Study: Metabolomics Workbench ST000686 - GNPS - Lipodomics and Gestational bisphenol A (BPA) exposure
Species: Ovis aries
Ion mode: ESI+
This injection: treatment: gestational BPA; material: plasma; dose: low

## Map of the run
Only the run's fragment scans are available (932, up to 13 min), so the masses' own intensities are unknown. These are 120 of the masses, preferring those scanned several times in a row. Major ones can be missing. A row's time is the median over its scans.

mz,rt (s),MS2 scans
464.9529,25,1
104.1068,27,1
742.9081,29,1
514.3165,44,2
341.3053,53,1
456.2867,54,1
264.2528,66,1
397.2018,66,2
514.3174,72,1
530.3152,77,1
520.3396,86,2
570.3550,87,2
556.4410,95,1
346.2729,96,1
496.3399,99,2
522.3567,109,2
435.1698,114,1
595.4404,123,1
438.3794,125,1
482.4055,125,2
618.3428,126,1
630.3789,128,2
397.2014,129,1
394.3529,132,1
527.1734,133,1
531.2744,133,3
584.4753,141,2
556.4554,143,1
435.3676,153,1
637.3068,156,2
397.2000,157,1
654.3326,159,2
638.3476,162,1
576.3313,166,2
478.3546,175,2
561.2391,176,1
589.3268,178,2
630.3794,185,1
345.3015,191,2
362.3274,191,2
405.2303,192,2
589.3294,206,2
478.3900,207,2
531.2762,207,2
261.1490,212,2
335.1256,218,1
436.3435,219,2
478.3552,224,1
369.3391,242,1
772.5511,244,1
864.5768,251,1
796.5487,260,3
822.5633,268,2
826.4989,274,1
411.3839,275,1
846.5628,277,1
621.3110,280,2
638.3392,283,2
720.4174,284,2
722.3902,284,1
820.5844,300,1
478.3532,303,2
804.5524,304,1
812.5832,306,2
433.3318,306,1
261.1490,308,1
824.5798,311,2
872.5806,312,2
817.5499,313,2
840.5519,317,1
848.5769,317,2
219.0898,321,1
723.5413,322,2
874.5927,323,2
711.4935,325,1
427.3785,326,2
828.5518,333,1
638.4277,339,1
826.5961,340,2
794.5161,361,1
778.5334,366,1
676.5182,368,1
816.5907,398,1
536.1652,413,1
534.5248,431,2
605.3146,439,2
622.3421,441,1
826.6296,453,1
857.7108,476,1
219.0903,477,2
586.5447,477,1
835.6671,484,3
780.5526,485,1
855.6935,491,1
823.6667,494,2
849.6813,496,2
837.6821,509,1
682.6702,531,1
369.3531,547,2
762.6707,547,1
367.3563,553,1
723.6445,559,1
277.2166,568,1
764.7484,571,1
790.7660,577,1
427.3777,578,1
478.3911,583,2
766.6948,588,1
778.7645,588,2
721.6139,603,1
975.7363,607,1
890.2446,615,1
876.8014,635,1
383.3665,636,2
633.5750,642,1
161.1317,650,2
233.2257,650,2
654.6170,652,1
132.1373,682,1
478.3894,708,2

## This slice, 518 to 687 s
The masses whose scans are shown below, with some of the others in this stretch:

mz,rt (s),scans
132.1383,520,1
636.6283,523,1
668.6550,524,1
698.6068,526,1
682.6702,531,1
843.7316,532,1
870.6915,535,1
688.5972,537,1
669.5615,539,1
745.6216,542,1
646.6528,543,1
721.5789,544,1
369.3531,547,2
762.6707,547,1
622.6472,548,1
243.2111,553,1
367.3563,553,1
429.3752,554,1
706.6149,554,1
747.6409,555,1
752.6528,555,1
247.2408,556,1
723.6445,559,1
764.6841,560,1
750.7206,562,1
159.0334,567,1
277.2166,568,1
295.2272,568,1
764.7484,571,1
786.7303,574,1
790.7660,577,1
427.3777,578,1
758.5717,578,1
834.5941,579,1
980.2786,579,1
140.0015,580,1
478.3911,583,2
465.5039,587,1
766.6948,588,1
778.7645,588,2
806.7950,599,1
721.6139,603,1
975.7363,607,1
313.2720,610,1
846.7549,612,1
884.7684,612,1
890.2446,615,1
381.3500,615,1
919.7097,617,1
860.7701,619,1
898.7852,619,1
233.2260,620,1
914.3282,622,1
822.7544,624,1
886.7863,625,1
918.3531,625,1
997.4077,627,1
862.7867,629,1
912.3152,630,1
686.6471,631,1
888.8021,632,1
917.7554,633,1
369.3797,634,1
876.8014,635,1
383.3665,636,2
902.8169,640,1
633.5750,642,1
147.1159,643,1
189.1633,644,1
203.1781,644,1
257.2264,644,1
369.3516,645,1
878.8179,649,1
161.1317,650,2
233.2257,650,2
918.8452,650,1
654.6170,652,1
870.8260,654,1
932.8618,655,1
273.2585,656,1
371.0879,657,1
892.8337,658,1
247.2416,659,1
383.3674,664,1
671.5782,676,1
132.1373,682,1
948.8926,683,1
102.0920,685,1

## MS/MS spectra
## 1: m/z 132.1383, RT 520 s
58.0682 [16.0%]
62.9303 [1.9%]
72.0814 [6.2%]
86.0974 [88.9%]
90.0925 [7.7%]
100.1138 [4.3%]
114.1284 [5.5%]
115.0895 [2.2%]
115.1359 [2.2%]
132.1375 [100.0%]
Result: Ion C7H18NO+, likely [M+H]+ of C7H17NO; structure open. Likely class: Organonitrogen compounds.
Peak formulas, by exact mass: 72.0814 C4H10N+ loss of C3H8O; 86.0974 C5H12N+ loss of C2H6O; 90.0925 C4H12NO+ loss of C3H6; 114.1284 C7H16N+ loss of H2O; 132.1375 precursor
Ranked candidates for C7H17NO [M+H]+: 0.13 N-methyl-N-propylpropan-1-amine oxide, CCC[N+](C)([O-])CCC (in silico); 0.87 none of these

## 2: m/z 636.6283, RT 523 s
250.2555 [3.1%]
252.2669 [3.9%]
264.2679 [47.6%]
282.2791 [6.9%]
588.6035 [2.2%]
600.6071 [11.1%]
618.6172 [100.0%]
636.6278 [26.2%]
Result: The fragments point to ceramide: Cer 18:1;O2/23:0, C41H81NO3, [M+H]+.
Peak formulas, by exact mass: 264.2679 C18H34N+; 282.2791 C18H36NO+; 600.6071 C41H78NO+ loss of 2 H2O; 618.6172 C41H80NO2+ loss of H2O; 636.6278 precursor

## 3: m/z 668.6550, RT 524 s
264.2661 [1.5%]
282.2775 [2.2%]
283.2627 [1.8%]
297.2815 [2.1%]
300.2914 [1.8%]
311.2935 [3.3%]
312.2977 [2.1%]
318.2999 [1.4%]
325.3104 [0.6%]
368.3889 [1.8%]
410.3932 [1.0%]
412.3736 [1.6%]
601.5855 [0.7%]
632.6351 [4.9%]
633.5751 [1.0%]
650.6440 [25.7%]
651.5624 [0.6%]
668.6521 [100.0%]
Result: Ion C42H86NO4+, likely [M+H]+ of C42H85NO4; structure open. Likely class: Sphingolipids.
Peak formulas, by exact mass: 282.2775 C18H36NO+; 283.2627 C18H35O2+; 300.2914 C18H38NO2+; 311.2935 C20H39O2+; 318.2999 C18H40NO3+; 368.3889 C24H50NO+; 632.6351 C42H82NO2+ loss of 2 H2O; 650.6440 C42H84NO3+ loss of H2O; 668.6521 precursor

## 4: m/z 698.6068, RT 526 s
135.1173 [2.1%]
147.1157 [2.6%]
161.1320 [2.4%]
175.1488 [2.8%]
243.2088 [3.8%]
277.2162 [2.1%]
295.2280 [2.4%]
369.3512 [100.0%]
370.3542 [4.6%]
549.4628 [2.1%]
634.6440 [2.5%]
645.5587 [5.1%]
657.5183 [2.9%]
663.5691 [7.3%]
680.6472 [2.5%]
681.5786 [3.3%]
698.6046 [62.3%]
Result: Ion C45H80NO4+, likely [M+NH4]+ of C45H76O4; structure open. Likely class: Steroids and steroid derivatives.
Peak formulas, by exact mass: 369.3512 C27H45+; 645.5587 C45H73O2+ loss of 2 H2O + NH3; 663.5691 C45H75O3+ loss of H2O + NH3; 698.6046 precursor

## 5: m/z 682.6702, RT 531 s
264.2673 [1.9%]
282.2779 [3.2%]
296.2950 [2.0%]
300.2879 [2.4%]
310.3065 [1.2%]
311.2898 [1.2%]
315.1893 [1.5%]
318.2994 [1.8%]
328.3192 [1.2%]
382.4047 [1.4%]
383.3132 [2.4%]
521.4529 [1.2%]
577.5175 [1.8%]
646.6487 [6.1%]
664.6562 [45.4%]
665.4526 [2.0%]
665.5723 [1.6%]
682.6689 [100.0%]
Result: Tentatively the lipid Cer 43:0;O3 (C43H87NO4, [M+H]+).
Peak formulas, by exact mass: 264.2673 C18H34N+; 282.2779 C18H36NO+; 296.2950 C19H38NO+; 300.2879 C18H38NO2+; 646.6487 C43H84NO2+ loss of 2 H2O; 664.6562 C43H86NO3+ loss of H2O; 682.6689 precursor

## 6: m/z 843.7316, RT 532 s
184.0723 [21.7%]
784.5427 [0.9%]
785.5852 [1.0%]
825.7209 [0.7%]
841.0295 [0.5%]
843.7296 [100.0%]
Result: SM 44:1;O2, C49H99N2O6P, [M+H]+; sphingomyelin by its class-specific fragments. Sum composition; the individual chains are not resolved.
Peak formulas, by exact mass: 184.0723 C5H15NO4P+; 843.7296 precursor

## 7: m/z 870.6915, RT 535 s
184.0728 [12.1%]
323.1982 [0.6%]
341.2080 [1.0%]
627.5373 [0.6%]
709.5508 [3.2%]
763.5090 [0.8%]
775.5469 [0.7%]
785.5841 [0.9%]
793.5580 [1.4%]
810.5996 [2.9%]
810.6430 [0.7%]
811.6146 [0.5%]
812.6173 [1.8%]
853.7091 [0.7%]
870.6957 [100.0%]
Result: Tentative composition C50H97NO8P+. Likely class: Glycerophospholipids.
Peak formulas, by exact mass: 184.0728 C5H15NO4P+; 323.1982 C15H32O5P+; 341.2080 C15H34O6P+; 709.5508 C42H78O6P+; 810.6430 C47H89NO7P+ loss of C3H8O; 812.6173 C46H87NO8P+ loss of C4H10; 870.6957 precursor

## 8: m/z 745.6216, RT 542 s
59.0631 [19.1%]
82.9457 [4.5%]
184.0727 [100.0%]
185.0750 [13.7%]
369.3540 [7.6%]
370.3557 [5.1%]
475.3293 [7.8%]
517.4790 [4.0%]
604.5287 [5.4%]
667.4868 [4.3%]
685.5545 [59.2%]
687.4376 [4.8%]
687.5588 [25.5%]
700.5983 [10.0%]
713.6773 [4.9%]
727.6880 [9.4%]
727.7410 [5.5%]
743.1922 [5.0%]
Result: SM 37:1;O2, C42H85N2O6P, [M+H]+; sphingomyelin by its class-specific fragments.
Peak formulas, by exact mass: 184.0727 C5H15NO4P+; 369.3540 C27H45+; 475.3293 C24H48N2O5P+; 685.5545 C40H78O6P+ loss of C2H8N2; 700.5983 C41H83NO5P+ loss of CH3NO

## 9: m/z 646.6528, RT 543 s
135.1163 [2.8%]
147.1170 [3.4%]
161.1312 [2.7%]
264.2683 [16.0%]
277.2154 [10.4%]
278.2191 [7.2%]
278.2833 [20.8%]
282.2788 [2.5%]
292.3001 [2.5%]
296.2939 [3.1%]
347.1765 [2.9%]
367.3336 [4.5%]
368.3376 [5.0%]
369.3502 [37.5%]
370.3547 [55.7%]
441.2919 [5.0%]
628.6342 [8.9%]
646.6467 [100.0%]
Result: Tentative composition C43H84NO2+.

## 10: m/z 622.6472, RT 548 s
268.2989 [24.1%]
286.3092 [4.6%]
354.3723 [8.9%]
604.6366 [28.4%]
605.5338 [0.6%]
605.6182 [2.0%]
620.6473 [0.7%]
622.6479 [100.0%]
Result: Ion C41H84NO2+, likely [M+H]+ of C41H83NO2; structure open. Likely class: Fatty Acyls.
Peak formulas, by exact mass: 268.2989 C18H38N+; 286.3092 C18H40NO+; 354.3723 C23H48NO+; 604.6366 C41H82NO+ loss of H2O; 622.6479 precursor
Ranked candidates for C41H83NO2 [M+H]+: 0.19 CCCCCCCCCCCCCCCCCCCCCCC(=O)NC(C)C(O)CCCCCCCCCCCCCCC (in silico); 0.81 none of these

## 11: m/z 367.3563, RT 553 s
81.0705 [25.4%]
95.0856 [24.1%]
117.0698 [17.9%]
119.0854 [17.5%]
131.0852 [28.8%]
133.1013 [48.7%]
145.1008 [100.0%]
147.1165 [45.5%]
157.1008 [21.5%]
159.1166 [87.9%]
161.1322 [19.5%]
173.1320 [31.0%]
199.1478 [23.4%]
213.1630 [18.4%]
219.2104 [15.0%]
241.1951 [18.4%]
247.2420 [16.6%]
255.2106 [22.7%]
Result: Formula candidates: C24H47O2+ 0.59. The first would be C24H46O2 as [M+H]+. Under C24H47O2+: assigned ions: 161.1322 C12H17+, 147.1165 C11H15+, 133.1013 C10H13+, 119.0854 C9H11+, 95.0856 C7H11+, 81.0705 C6H9+. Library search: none.

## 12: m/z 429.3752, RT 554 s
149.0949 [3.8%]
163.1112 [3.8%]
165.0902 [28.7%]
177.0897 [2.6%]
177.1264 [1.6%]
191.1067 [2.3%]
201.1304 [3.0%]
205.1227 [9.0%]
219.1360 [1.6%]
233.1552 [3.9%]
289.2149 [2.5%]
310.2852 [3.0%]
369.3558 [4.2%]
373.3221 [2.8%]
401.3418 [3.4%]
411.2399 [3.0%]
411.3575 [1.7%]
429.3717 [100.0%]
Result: Tentative composition C29H49O2+.
Peak formulas, by exact mass: 163.1112 C11H15O+; 165.0902 C10H13O2+; 177.1264 C12H17O+; 191.1067 C12H15O2+; 205.1227 C13H17O2+; 233.1552 C15H21O2+; 289.2149 C19H29O2+; 401.3418 C27H45O2+ loss of C2H4; 429.3717 precursor

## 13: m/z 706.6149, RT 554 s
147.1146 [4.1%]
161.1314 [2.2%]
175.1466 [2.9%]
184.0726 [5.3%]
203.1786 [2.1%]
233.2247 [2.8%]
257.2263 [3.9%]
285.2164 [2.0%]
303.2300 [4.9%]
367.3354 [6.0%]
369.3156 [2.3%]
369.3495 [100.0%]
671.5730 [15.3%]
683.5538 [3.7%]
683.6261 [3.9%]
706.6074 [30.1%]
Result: Lipid CE 20:4;O (C47H76O3, [M+NH4]+); chains and positions are not fixed.
Peak formulas, by exact mass: 303.2300 C20H31O2+; 367.3354 C27H43+; 369.3495 C27H45+; 671.5730 C47H75O2+ loss of H2O + NH3; 706.6074 precursor

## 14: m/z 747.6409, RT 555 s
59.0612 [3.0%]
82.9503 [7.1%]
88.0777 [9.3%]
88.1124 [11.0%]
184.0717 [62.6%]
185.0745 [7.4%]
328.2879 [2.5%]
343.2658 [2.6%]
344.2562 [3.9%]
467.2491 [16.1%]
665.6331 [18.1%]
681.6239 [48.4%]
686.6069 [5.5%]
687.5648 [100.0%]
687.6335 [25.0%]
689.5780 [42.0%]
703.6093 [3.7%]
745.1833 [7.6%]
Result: Lipid: SM 37:0;O2 (C42H87N2O6P, [M+H]+).
Peak formulas, by exact mass: 88.1124 C5H14N+; 687.5648 C40H80O6P+ loss of C2H8N2

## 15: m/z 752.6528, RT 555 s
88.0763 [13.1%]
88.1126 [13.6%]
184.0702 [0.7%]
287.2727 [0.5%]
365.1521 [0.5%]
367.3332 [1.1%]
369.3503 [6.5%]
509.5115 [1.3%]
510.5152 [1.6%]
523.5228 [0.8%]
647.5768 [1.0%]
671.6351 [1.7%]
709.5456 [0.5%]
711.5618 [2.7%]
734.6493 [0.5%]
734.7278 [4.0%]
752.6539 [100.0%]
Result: By mass alone: 88.1126 C5H14N+, 88.0763 C4H10NO+. Formula candidates: C49H86NO4+ 0.30. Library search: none.

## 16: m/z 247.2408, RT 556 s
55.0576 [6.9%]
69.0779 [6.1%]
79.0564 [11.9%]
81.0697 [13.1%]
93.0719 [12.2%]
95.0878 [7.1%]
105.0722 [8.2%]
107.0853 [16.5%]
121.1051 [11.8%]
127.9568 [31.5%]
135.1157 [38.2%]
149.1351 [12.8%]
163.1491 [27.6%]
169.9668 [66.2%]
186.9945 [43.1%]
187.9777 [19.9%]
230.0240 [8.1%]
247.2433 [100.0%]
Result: By mass alone: 107.0853 C8H11+, 81.0697 C6H9+. No confident formula. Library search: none.

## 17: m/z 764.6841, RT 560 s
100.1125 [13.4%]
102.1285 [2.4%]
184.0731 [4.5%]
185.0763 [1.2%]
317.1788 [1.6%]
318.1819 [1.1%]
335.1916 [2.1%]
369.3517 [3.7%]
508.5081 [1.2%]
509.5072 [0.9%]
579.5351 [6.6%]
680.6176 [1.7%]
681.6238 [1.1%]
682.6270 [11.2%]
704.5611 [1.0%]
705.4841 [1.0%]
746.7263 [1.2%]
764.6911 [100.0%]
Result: By mass alone: 102.1285 C6H16N+, 100.1125 C6H14N+. No confident formula. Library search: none.

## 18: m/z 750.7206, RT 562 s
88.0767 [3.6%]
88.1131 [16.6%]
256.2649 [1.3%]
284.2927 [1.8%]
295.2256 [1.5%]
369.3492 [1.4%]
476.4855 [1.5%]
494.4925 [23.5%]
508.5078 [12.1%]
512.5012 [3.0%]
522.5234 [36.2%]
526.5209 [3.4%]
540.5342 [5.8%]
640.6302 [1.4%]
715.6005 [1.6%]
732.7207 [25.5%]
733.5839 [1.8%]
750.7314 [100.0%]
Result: By mass alone: 88.1131 C5H14N+, 88.0767 C4H10NO+. No confident formula. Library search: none.

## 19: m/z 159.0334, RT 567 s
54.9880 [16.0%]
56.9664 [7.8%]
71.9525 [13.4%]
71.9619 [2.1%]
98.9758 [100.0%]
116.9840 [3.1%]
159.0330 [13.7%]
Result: Likely inorganic or metal-containing ion.

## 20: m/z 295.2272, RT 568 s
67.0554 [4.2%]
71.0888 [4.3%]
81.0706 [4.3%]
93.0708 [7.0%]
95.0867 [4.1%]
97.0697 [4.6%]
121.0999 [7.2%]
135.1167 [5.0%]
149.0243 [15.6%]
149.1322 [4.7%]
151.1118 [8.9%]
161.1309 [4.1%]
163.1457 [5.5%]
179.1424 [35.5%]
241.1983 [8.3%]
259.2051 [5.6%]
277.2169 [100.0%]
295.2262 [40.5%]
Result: Level 3: C18H30O3 | [M+H]+ | FA 18:3;O or isomer. The places of the oxygens and of any double bond are not determined.
Peak formulas, by exact mass: 81.0706 C6H9+; 93.0708 C7H9+; 95.0867 C7H11+; 135.1167 C10H15+; 149.1322 C11H17+; 151.1118 C10H15O+; 179.1424 C12H19O+; 259.2051 C18H27O+ loss of 2 H2O; 277.2169 C18H29O2+ loss of H2O; 295.2262 precursor

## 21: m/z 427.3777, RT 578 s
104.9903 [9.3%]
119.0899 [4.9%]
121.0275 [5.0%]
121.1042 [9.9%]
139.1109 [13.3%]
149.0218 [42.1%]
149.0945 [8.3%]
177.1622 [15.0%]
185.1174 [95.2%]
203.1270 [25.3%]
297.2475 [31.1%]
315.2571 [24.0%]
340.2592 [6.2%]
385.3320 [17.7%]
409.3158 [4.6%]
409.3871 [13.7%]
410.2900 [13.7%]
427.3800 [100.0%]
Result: Ion C26H51O4+, likely [M+H]+ of C26H50O4; structure open. Likely class: Fatty Acyls.
Peak formulas, by exact mass: 139.1109 C9H15O+; 185.1174 C10H17O3+; 203.1270 C10H19O4+; 385.3320 C23H45O4+ loss of C3H6; 427.3800 precursor
Ranked candidates for C26H50O4 [M+H]+: 0.09 bis (2ethylhexyl) sebacate, CCCCC(CC)COC(=O)CCCCCCCCC(=O)OCC(CC)CCCC; 0.07 Dioctyl sebacate, CCCCCCCCOC(=O)CCCCCCCCC(=O)OCCCCCCCC; 0.84 none of these

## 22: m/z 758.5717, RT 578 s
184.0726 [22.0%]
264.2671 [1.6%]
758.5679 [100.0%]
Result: Lipid PC 34:2 (C42H80NO8P, [M+H]+); chains and positions are not fixed.
Peak formulas, by exact mass: 184.0726 C5H15NO4P+; 264.2671 C18H34N+; 758.5679 precursor

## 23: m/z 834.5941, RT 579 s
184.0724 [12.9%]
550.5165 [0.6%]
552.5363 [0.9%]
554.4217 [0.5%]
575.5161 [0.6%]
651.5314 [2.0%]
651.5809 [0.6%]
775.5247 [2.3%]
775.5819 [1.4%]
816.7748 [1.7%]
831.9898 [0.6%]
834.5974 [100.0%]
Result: Ion C48H85NO8P+, likely [M+H]+ of C48H84NO8P; structure open. Likely class: Glycerophospholipids.
Peak formulas, by exact mass: 184.0724 C5H15NO4P+; 550.5165 C35H68NO3+; 552.5363 C35H70NO3+; 775.5247 C45H76O8P+ loss of C3H9N; 834.5974 precursor

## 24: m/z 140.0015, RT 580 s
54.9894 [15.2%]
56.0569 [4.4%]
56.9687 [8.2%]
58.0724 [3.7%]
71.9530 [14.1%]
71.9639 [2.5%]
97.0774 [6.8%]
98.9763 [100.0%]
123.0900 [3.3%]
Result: Likely inorganic or metal-containing ion.

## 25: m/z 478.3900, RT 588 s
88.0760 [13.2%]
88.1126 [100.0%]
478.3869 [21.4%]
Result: Tentative composition C29H52NO4+.
Peak formulas, by exact mass: 88.0760 C4H10NO+; 88.1126 C5H14N+; 478.3869 precursor

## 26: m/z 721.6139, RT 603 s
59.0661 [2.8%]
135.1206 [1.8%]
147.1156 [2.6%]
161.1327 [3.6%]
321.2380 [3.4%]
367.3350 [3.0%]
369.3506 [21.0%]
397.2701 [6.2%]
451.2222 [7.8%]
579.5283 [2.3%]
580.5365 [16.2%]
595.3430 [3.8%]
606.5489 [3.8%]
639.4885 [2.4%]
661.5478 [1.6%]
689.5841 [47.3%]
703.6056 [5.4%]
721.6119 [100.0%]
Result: Neutral losses: H2O to 703.6056. By mass alone: 161.1327 C12H17+. No confident formula. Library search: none.

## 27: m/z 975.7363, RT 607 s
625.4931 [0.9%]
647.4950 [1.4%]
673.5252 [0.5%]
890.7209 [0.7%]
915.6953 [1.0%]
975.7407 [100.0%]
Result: Tentative composition C63H100NaO6+. Another ion of the same compound would help confirm this.

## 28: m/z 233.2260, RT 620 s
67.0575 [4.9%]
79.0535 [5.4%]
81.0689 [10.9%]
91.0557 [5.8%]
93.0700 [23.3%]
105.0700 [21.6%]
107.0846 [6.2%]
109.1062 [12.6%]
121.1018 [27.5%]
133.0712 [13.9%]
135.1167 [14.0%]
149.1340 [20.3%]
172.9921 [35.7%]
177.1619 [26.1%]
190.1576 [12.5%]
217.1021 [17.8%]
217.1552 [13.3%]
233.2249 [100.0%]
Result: Tentative composition C17H29+.

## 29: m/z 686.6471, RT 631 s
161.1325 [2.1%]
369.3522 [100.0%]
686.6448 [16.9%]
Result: Formula candidates: C45H84NO3+ 0.71. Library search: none.

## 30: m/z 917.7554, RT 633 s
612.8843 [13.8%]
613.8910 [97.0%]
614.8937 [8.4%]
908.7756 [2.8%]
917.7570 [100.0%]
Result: Tentative composition C58H102NaO6+. Another ion of the same compound would help confirm this.

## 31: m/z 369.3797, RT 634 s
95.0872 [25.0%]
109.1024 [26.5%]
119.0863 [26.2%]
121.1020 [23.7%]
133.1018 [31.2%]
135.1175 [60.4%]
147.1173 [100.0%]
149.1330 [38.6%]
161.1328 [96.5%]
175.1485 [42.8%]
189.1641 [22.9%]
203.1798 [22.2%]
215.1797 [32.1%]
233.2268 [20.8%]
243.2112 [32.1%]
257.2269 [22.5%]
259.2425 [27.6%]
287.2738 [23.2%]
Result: By mass alone: 161.1328 C12H17+, 149.1330 C11H17+, 147.1173 C11H15+, 135.1175 C10H15+, 133.1018 C10H13+, 121.1020 C9H13+, 119.0863 C9H11+, 109.1024 C8H13+. No confident formula. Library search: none.

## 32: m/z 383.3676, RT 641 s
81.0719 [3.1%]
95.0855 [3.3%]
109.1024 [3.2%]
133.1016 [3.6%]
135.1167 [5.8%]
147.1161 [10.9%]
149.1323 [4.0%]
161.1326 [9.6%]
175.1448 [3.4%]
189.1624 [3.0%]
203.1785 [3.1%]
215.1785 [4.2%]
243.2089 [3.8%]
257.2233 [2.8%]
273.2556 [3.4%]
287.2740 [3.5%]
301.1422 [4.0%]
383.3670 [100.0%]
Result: Tentative composition C28H47+.
Peak formulas, by exact mass: 95.0855 C7H11+; 109.1024 C8H13+; 133.1016 C10H13+; 135.1167 C10H15+; 147.1161 C11H15+; 149.1323 C11H17+; 161.1326 C12H17+; 203.1785 C15H23+; 215.1785 C16H23+; 287.2740 C21H35+ loss of C7H12; 383.3670 precursor
Ranked candidates: 0.10 Campesterol, CC(C)C(C)CCC(C)C1CCC2C3CC=C4CC(O)CCC4(C)C3CCC12C as [M+H-H2O]+; 0.10 6alpha-hydroxycampestanol, CC(C)C(C)CCC(C)C1CCC2C3CC(O)C4CC(O)CCC4(C)C3CCC12C as [M+H-2H2O]+; 0.05 C=C1CCC2(C)C(=CCC3C2CCC2(C)C(C(C)CCCC(C)C)CCC32)C1 as [M+H]+; 0.04 CC(C)CCCCC(C)C1CCC2C3CC=C4CC(O)CCC4(C)C3CCC12C as [M+H-H2O]+ (in silico); 0.04 CC(CCCC(C)(C)C)C1CCC2C3CC=C4CC(O)CCC4(C)C3CCC12C as [M+H-H2O]+; 0.67 none of these

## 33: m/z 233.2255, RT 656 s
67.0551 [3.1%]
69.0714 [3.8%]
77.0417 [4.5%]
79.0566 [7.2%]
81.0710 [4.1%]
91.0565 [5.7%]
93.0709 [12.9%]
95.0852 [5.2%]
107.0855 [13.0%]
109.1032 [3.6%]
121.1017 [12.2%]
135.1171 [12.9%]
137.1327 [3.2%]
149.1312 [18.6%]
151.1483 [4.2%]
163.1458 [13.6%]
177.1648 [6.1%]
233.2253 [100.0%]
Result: The ion is C17H29+.
Peak formulas, by exact mass: 67.0551 C5H7+; 81.0710 C6H9+; 93.0709 C7H9+; 95.0852 C7H11+; 107.0855 C8H11+; 121.1017 C9H13+; 135.1171 C10H15+ loss of C7H14; 137.1327 C10H17+ loss of C7H12; 151.1483 C11H19+ loss of C6H10; 177.1648 C13H21+ loss of C4H8; 233.2253 precursor

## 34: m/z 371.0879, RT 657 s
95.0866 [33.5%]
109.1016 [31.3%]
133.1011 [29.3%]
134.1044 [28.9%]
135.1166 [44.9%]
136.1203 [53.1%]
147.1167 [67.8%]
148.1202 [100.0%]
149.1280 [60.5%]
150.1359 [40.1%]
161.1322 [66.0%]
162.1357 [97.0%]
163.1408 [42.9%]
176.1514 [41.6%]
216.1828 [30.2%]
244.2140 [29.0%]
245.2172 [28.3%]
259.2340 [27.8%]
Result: By mass alone: 161.1322 C12H17+, 149.1280 C6H17N2O2+, 147.1167 C11H15+, 135.1166 C10H15+, 133.1011 C10H13+, 109.1016 C8H13+, 95.0866 C7H11+. No confident formula. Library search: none.

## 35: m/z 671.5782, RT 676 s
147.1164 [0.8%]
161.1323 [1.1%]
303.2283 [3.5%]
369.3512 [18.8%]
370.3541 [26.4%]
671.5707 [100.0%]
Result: Tentative composition C45H76NaO2+.

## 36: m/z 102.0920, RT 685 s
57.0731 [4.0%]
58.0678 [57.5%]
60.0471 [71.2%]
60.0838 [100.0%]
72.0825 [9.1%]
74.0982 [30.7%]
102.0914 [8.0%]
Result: Tentative composition C5H12NO+. Some main peaks are unassigned, so the spectrum may be mixed.

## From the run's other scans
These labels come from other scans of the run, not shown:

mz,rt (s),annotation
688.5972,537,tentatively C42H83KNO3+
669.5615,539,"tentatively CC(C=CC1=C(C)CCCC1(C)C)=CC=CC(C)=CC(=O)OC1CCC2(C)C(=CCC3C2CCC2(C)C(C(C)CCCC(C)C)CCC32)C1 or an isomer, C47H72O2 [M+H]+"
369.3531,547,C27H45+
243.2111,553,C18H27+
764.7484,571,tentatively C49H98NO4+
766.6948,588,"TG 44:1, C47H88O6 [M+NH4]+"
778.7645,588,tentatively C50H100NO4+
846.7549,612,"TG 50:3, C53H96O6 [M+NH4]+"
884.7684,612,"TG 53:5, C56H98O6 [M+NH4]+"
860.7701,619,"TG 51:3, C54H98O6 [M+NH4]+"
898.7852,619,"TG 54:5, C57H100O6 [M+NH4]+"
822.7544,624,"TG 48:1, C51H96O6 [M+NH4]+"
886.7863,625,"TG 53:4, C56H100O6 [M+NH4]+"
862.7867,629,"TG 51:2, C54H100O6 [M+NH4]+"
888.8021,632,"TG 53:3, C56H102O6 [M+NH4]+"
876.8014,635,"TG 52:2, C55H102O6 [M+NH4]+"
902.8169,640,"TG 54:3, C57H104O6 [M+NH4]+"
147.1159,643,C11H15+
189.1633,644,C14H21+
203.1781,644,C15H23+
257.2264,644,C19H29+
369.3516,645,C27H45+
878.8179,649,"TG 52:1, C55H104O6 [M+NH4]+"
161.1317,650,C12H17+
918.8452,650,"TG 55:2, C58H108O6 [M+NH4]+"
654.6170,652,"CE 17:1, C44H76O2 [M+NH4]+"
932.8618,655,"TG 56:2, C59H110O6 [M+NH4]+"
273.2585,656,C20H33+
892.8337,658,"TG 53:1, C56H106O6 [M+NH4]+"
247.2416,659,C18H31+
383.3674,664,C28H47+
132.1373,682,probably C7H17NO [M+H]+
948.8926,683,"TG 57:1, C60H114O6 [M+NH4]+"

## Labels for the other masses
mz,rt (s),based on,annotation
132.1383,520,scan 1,probably C7H17NO [M+H]+
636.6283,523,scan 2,"Cer 18:1;O2/23:0, C41H81NO3 [M+H]+"
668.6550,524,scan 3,probably C42H85NO4 [M+H]+
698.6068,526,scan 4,probably C45H76O4 [M+NH4]+
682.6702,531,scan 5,"tentatively Cer 43:0;O3, C43H87NO4 [M+H]+"
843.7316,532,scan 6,"SM 44:1;O2, C49H99N2O6P [M+H]+"
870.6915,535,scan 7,tentatively C50H97NO8P+
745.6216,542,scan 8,"SM 37:1;O2, C42H85N2O6P [M+H]+"
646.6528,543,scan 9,tentatively C43H84NO2+
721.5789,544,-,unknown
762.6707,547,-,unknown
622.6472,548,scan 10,probably C41H83NO2 [M+H]+
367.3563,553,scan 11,unknown
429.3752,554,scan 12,tentatively C29H49O2+
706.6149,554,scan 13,"CE 20:4;O, C47H76O3 [M+NH4]+"
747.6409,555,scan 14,"SM 37:0;O2, C42H87N2O6P [M+H]+"
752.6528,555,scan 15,unknown
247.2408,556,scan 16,unknown
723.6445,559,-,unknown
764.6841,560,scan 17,unknown
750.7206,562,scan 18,unknown
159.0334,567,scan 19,probably an inorganic or metal-containing ion
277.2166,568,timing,probably [M+H-H2O]+ of the molecule that gives 295.2272 (tentatively FA 18:3;O or an isomer)
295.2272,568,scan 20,"tentatively FA 18:3;O or an isomer, C18H30O3 [M+H]+"
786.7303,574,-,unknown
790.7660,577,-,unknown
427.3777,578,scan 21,probably C26H50O4 [M+H]+
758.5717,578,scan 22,"PC 34:2, C42H80NO8P [M+H]+"
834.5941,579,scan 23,probably C48H84NO8P [M+H]+
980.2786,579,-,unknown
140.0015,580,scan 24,probably an inorganic or metal-containing ion
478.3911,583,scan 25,tentatively C29H52NO4+
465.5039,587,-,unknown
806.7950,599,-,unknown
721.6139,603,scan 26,unknown
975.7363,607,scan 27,tentatively C63H100NaO6+
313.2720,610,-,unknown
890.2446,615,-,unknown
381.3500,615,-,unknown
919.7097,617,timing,probably [M+K]+ of the molecule that gives 898.7852 (TG 54:5)
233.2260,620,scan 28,tentatively C17H29+
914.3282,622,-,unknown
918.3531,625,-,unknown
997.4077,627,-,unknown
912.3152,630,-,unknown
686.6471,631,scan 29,unknown
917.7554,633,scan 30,tentatively C58H102NaO6+
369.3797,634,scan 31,unknown
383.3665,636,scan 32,tentatively C28H47+
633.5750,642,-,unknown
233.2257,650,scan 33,C17H29+
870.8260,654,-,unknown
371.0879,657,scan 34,unknown
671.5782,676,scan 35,tentatively C45H76NaO2+
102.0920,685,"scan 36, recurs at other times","tentatively C5H12NO+ (the spectrum may be mixed) (perhaps background, or a peak's tail)"

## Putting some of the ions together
- At 568 s, 2 masses probably come from one molecule, tentatively FA 18:3;O or an isomer (C18H30O3): 295.2272 [M+H]+ and 277.2166 [M+H-H2O]+.
- At 619 s, 2 masses probably come from one molecule, TG 54:5 (C57H100O6): 898.7852 [M+NH4]+ and 919.7097 [M+K]+.